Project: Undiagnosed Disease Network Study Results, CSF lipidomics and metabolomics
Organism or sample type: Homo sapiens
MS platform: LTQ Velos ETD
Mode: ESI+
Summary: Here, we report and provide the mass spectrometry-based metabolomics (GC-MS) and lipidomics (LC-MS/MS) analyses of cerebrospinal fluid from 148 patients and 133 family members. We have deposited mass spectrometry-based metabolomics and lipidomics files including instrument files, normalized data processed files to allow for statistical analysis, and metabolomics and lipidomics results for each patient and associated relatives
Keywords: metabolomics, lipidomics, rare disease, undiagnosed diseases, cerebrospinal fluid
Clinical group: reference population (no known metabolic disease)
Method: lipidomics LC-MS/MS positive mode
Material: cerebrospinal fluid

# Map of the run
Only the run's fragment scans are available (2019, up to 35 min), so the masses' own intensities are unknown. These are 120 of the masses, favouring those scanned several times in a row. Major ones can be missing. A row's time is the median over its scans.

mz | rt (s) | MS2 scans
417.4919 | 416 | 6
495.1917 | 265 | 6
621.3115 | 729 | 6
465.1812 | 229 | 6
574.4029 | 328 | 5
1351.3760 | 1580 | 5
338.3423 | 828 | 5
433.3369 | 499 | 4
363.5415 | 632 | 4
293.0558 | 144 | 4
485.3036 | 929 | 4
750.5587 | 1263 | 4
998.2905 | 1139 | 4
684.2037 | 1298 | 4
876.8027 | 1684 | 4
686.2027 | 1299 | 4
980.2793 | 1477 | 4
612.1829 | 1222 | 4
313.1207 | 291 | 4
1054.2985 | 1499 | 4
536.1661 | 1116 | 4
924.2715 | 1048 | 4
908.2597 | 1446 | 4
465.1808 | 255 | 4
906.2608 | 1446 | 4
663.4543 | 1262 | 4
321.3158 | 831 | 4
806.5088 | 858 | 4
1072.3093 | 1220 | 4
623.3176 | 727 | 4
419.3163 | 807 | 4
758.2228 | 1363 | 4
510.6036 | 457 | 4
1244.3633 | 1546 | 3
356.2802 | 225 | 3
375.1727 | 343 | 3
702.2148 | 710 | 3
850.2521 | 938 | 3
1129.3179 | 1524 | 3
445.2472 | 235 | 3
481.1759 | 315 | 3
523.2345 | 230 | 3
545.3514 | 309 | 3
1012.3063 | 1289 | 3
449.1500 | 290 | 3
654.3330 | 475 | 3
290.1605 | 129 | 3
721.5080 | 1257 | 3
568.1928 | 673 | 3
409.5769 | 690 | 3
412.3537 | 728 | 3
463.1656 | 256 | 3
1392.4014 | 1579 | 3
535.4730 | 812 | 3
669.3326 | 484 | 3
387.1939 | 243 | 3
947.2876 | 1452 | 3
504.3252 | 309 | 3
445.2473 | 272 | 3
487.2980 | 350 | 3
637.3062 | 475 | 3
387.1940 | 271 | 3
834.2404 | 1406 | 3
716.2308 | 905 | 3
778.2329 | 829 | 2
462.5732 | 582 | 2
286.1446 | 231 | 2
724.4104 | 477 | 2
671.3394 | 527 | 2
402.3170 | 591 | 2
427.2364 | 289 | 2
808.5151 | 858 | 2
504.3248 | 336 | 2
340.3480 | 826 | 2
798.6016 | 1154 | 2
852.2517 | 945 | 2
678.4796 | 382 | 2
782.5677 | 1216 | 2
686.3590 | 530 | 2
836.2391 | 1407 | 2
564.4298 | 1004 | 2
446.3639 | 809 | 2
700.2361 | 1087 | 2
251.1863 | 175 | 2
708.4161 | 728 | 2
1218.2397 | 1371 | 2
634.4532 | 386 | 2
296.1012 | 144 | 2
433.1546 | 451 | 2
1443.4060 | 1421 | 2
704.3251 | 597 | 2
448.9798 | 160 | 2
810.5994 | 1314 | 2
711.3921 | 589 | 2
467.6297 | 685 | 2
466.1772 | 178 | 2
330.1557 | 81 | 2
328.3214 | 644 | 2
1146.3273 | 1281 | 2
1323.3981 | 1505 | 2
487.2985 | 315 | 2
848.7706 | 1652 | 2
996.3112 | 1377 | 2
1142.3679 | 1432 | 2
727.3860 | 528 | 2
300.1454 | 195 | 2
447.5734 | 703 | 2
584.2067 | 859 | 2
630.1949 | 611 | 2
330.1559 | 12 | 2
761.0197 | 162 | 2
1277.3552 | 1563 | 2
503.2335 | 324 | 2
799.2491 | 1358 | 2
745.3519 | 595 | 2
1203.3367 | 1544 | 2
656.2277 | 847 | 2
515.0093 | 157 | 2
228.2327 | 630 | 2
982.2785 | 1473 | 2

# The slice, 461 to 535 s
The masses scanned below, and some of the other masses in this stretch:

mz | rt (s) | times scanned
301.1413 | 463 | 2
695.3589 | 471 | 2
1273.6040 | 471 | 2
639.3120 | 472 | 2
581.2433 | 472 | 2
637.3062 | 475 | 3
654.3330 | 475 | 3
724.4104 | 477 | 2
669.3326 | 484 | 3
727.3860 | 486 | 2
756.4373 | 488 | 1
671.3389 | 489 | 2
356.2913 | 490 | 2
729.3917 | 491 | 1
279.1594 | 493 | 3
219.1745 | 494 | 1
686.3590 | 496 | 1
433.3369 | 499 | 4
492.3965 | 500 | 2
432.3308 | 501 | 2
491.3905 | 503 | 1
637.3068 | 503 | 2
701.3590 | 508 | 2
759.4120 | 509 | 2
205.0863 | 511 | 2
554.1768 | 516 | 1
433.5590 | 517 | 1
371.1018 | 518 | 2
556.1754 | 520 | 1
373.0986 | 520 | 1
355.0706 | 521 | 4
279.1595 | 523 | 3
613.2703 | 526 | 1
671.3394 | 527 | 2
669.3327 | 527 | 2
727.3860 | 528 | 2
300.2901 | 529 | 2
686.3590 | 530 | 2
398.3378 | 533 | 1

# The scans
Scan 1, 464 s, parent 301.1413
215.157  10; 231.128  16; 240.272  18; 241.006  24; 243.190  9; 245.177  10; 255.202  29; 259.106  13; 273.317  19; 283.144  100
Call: Composition C16H22NaO4+; not identified further. This ion alone may not settle the call.

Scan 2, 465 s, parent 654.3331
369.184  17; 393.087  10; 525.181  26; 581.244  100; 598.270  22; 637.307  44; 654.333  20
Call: Tentative composition C33H54NO8P2+.
Peaks:
- m/z 369.184 C19H30O5P+
- m/z 393.087 C15H23O8P2+
- m/z 525.181 C25H35O8P2+
- m/z 581.244 C29H43O8P2+
- m/z 598.270 C29H46NO8P2+
- m/z 637.307 C33H51O8P2+
- m/z 654.333 precursor

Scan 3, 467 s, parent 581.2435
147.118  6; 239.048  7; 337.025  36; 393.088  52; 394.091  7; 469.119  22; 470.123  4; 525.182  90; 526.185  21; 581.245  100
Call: Mass differences fit C4H8 to 525.182. Low-mass fragments fit 147.118 C11H15+.

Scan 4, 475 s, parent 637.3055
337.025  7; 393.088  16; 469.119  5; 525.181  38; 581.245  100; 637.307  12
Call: Tentative composition C33H51O8P2+. This ion alone may not settle the call.
Peaks:
- m/z 337.025 C11H15O8P2+
- m/z 393.088 C15H23O8P2+
- m/z 469.119 C21H27O8P2+
- m/z 525.181 C25H35O8P2+
- m/z 581.245 C29H43O8P2+
- m/z 637.307 precursor

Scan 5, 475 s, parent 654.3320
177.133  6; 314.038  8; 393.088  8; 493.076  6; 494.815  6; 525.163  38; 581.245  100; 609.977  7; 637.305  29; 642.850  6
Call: Ion C33H54NO8P2+, likely [M+NH4]+ of C33H50O8P2; structure open. A better scan would help confirm this.
Structure candidates for C33H50O8P2 [M+NH4]+, most likely first:
- CC(C)(C)c1ccc(OP2(=O)OCC3(CO2)COP(=O)(Oc2ccc(C(C)(C)C)cc2C(C)(C)C)OC3)c(C(C)(C)C)c1: 0.28
- none of these: 0.72
Peaks:
- m/z 393.088 C15H23O8P2+
- m/z 581.245 C29H43O8P2+
- m/z 637.305 C33H51O8P2+

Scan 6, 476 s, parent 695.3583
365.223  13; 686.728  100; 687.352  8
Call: Tentative composition C35H57N2O8P2+. This ion alone may not settle the call. Much of the strong signal is not assigned to this ion.

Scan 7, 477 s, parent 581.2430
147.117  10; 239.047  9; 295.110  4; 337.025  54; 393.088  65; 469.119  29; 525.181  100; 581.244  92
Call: Mass differences fit C4H8 to 525.181. Low-mass fragments fit 147.117 C11H15+. Candidate ion formulas, none certain: C29H43O8P2+ 0.23; C23H42NaO15+ 0.14.

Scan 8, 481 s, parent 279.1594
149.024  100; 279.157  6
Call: Tentatively Dibutyl phthalate, CCCCOC(=O)c1ccccc1C(=O)OCCCC or a related isomer (C16H22O4, [M+H]+).
Peaks:
- m/z 149.024 C8H5O3+
- m/z 279.157 precursor

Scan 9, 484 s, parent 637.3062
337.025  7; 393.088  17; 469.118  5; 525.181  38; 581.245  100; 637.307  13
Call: Elutes with scan 5, and the two masses fit one molecule, C33H50O8P2, as [M+NH4]+ there and [M+H]+ here. The ion is then C33H51O8P2+.
Peaks:
- m/z 337.025 C11H15O8P2+
- m/z 393.088 C15H23O8P2+
- m/z 469.118 C21H27O8P2+
- m/z 525.181 C25H35O8P2+
- m/z 581.245 C29H43O8P2+
- m/z 637.307 precursor

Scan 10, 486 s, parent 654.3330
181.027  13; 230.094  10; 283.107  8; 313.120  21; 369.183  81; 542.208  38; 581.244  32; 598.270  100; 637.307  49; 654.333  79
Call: Tentative composition C33H54NO8P2+. A better scan would help confirm this.
Peaks:
- m/z 181.027 C5H10O5P+
- m/z 230.094 C10H17NO3P+
- m/z 313.120 C15H22O5P+
- m/z 369.183 C19H30O5P+
- m/z 542.208 C25H38NO8P2+
- m/z 581.244 C29H43O8P2+
- m/z 598.270 C29H46NO8P2+
- m/z 637.307 C33H51O8P2+
- m/z 654.333 precursor

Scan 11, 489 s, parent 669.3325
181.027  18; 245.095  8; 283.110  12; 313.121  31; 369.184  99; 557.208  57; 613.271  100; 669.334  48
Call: Mass differences fit C4H8 to 613.271. Candidate ion formulas, none certain: C34H55O9P2+ 0.20.

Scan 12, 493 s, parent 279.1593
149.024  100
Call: Tentatively Dibutyl phthalate, CCCCOC(=O)c1ccccc1C(=O)OCCCC or a related isomer (C16H22O4, [M+H]+).
Peaks:
- m/z 149.024 C8H5O3+

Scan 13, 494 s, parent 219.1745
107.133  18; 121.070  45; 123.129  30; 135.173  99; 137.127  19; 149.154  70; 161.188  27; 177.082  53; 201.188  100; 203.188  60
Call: Tentative composition C15H23O+. A better scan would help confirm this. Much of the strong signal is not assigned to this ion.

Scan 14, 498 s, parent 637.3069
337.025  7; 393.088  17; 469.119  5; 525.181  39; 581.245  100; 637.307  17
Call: Mass differences fit C4H8 to 581.245. Candidate ion formulas, none certain: C29H49O15+ 0.86. The first would be C29H48O15 as [M+H]+. If C29H49O15+: fragment formulas: 581.245 C25H41O15+, 525.181 C21H33O15+, 469.119 C17H25O15+, 393.088 C11H21O15+.

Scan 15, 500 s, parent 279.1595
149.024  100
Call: Tentatively Dibutyl phthalate, CCCCOC(=O)c1ccccc1C(=O)OCCCC or a related isomer (C16H22O4, [M+H]+). Likely class: Benzene and substituted derivatives.
Peaks:
- m/z 149.024 C8H5O3+

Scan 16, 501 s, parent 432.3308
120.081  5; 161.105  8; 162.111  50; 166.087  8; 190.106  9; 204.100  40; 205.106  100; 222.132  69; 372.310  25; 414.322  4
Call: Mass differences fit C2H4O2 to 372.310. Low-mass fragments fit 166.087 C9H12NO2+.

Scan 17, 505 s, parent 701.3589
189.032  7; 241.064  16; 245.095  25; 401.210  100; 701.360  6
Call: Tentative composition C35H59O10P2+.
Peaks:
- m/z 189.032 C7H10O4P+
- m/z 241.064 C11H14O4P+
- m/z 245.095 C11H18O4P+
- m/z 401.210 C20H34O6P+
- m/z 701.360 precursor

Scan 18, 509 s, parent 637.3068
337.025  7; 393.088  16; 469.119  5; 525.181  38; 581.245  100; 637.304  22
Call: Mass differences fit C4H8 to 581.245. Candidate ion formulas, none certain: C29H49O15+ 0.82. The first would be C29H48O15 as [M+H]+. If C29H49O15+: assigned ions: 581.245 C25H41O15+, 525.181 C21H33O15+, 469.119 C17H25O15+, 393.088 C11H21O15+.

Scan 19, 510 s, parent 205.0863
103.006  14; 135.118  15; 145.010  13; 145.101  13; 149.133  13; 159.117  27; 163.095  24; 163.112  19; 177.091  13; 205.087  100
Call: Tentative composition C12H13O3+. A better scan would help confirm this.

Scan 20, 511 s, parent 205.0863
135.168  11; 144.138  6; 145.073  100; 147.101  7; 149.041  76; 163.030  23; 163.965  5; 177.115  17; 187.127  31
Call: Tentative composition C12H13O3+. A better scan would help confirm this. Much of the strong signal is not assigned to this ion.

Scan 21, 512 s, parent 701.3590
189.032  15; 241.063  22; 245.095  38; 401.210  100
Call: Tentative composition C35H59O10P2+.
Peaks:
- m/z 189.032 C7H10O4P+
- m/z 241.063 C11H14O4P+
- m/z 245.095 C11H18O4P+
- m/z 401.210 C20H34O6P+

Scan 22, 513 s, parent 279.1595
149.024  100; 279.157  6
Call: Tentatively Dibutyl phthalate, CCCCOC(=O)c1ccccc1C(=O)OCCCC or a related isomer (C16H22O4, [M+H]+).
Peaks:
- m/z 149.024 C8H5O3+
- m/z 279.157 precursor

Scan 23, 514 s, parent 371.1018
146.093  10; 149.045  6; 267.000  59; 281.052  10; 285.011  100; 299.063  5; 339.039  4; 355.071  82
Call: Reads as siloxane background ion.

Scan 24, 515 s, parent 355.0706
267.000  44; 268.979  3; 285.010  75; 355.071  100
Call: Reads as siloxane background ion.

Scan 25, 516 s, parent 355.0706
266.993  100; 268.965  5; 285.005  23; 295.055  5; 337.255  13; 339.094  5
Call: Reads as siloxane background ion. A better scan would help confirm this.

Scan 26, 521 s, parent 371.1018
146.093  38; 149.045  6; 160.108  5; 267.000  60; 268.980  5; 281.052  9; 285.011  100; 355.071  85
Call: Reads as siloxane background ion.

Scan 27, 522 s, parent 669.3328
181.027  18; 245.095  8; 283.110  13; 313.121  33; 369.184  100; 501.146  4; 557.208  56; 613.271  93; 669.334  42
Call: Mass differences fit C4H8 to 613.271. Candidate ion formulas, none certain: C34H55O9P2+ 0.18.

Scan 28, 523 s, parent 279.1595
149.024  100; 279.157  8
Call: Tentatively Dibutyl phthalate, CCCCOC(=O)c1ccccc1C(=O)OCCCC or a related isomer (C16H22O4, [M+H]+).
Peaks:
- m/z 149.024 C8H5O3+
- m/z 279.157 precursor

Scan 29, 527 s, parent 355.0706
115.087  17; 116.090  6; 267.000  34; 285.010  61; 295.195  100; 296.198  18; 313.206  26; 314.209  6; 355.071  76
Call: Reads as siloxane background ion.

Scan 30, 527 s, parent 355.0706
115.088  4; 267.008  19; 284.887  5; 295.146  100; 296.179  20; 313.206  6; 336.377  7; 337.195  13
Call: Reads as siloxane background ion. A better scan would help confirm this.

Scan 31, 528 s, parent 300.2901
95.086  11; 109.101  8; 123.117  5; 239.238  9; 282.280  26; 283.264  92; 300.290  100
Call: [M+H]+ of C18H37NO2; probably Palmitoylethanolamide, CCCCCCCCCCCCCCCC(=O)NCCO or a near isomer.
Peaks:
- m/z 95.086 C7H11+
- m/z 109.101 C8H13+
- m/z 123.117 C9H15+
- m/z 239.238 C16H31O+
- m/z 282.280 C18H36NO+
- m/z 283.264 C18H35O2+
- m/z 300.290 precursor

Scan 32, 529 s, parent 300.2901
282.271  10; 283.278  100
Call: Composition C18H38NO2+; not identified further. Much of the strong signal is not assigned to this ion.

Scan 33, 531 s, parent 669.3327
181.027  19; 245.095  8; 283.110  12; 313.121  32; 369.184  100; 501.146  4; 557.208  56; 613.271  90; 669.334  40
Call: Mass differences fit C4H8 to 613.271. Candidate ion formulas, none certain: C34H55O9P2+ 0.19.

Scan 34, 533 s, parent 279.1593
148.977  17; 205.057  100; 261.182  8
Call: Composition C16H23O4+; not identified further. A better scan would help confirm this. Much of the strong signal is not assigned to this ion.

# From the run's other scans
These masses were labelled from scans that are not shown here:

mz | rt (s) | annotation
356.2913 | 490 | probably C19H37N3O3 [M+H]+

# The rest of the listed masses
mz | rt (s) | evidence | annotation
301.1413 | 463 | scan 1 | probably C16H22NaO4+
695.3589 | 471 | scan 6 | tentatively C35H57N2O8P2+ (the spectrum may be mixed)
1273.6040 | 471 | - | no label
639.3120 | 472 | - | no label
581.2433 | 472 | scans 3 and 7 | no label
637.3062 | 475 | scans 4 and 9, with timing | probably [M+H]+ of the molecule that gives 654.3330 (C33H50O8P2)
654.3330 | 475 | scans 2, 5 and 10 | probably C33H50O8P2 [M+NH4]+
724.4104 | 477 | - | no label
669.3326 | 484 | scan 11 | no label
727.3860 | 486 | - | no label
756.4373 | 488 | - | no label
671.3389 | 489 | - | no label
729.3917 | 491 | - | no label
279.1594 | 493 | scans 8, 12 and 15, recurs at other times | tentatively Dibutyl phthalate or an isomer, C16H22O4 [M+H]+, usually a lab contaminant (perhaps background, or a peak's tail)
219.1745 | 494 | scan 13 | tentatively C15H23O+ (the spectrum may be mixed)
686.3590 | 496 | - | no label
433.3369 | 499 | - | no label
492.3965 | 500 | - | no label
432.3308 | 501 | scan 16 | no label
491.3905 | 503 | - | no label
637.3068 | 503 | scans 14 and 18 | no label
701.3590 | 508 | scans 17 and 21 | tentatively C35H59O10P2+
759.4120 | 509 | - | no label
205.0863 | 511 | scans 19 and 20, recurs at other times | tentatively C12H13O3+ (perhaps background, or a peak's tail)
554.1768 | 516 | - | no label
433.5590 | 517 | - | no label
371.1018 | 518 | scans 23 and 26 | probably a siloxane background ion
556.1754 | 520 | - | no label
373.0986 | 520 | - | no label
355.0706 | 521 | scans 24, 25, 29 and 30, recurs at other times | probably a siloxane background ion (perhaps background, or a peak's tail)
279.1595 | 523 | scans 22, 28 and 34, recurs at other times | tentatively Dibutyl phthalate or an isomer, C16H22O4 [M+H]+, usually a lab contaminant (perhaps background, or a peak's tail)
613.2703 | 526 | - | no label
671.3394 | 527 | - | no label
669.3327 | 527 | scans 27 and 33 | no label
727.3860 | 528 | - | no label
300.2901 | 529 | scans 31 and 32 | likely Palmitoylethanolamide or an isomer, C18H37NO2 [M+H]+
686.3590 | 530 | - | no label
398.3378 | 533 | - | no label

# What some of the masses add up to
- At 475 s, 2 masses probably come from one molecule, C33H50O8P2: 654.3330 [M+NH4]+ and 637.3062 [M+H]+.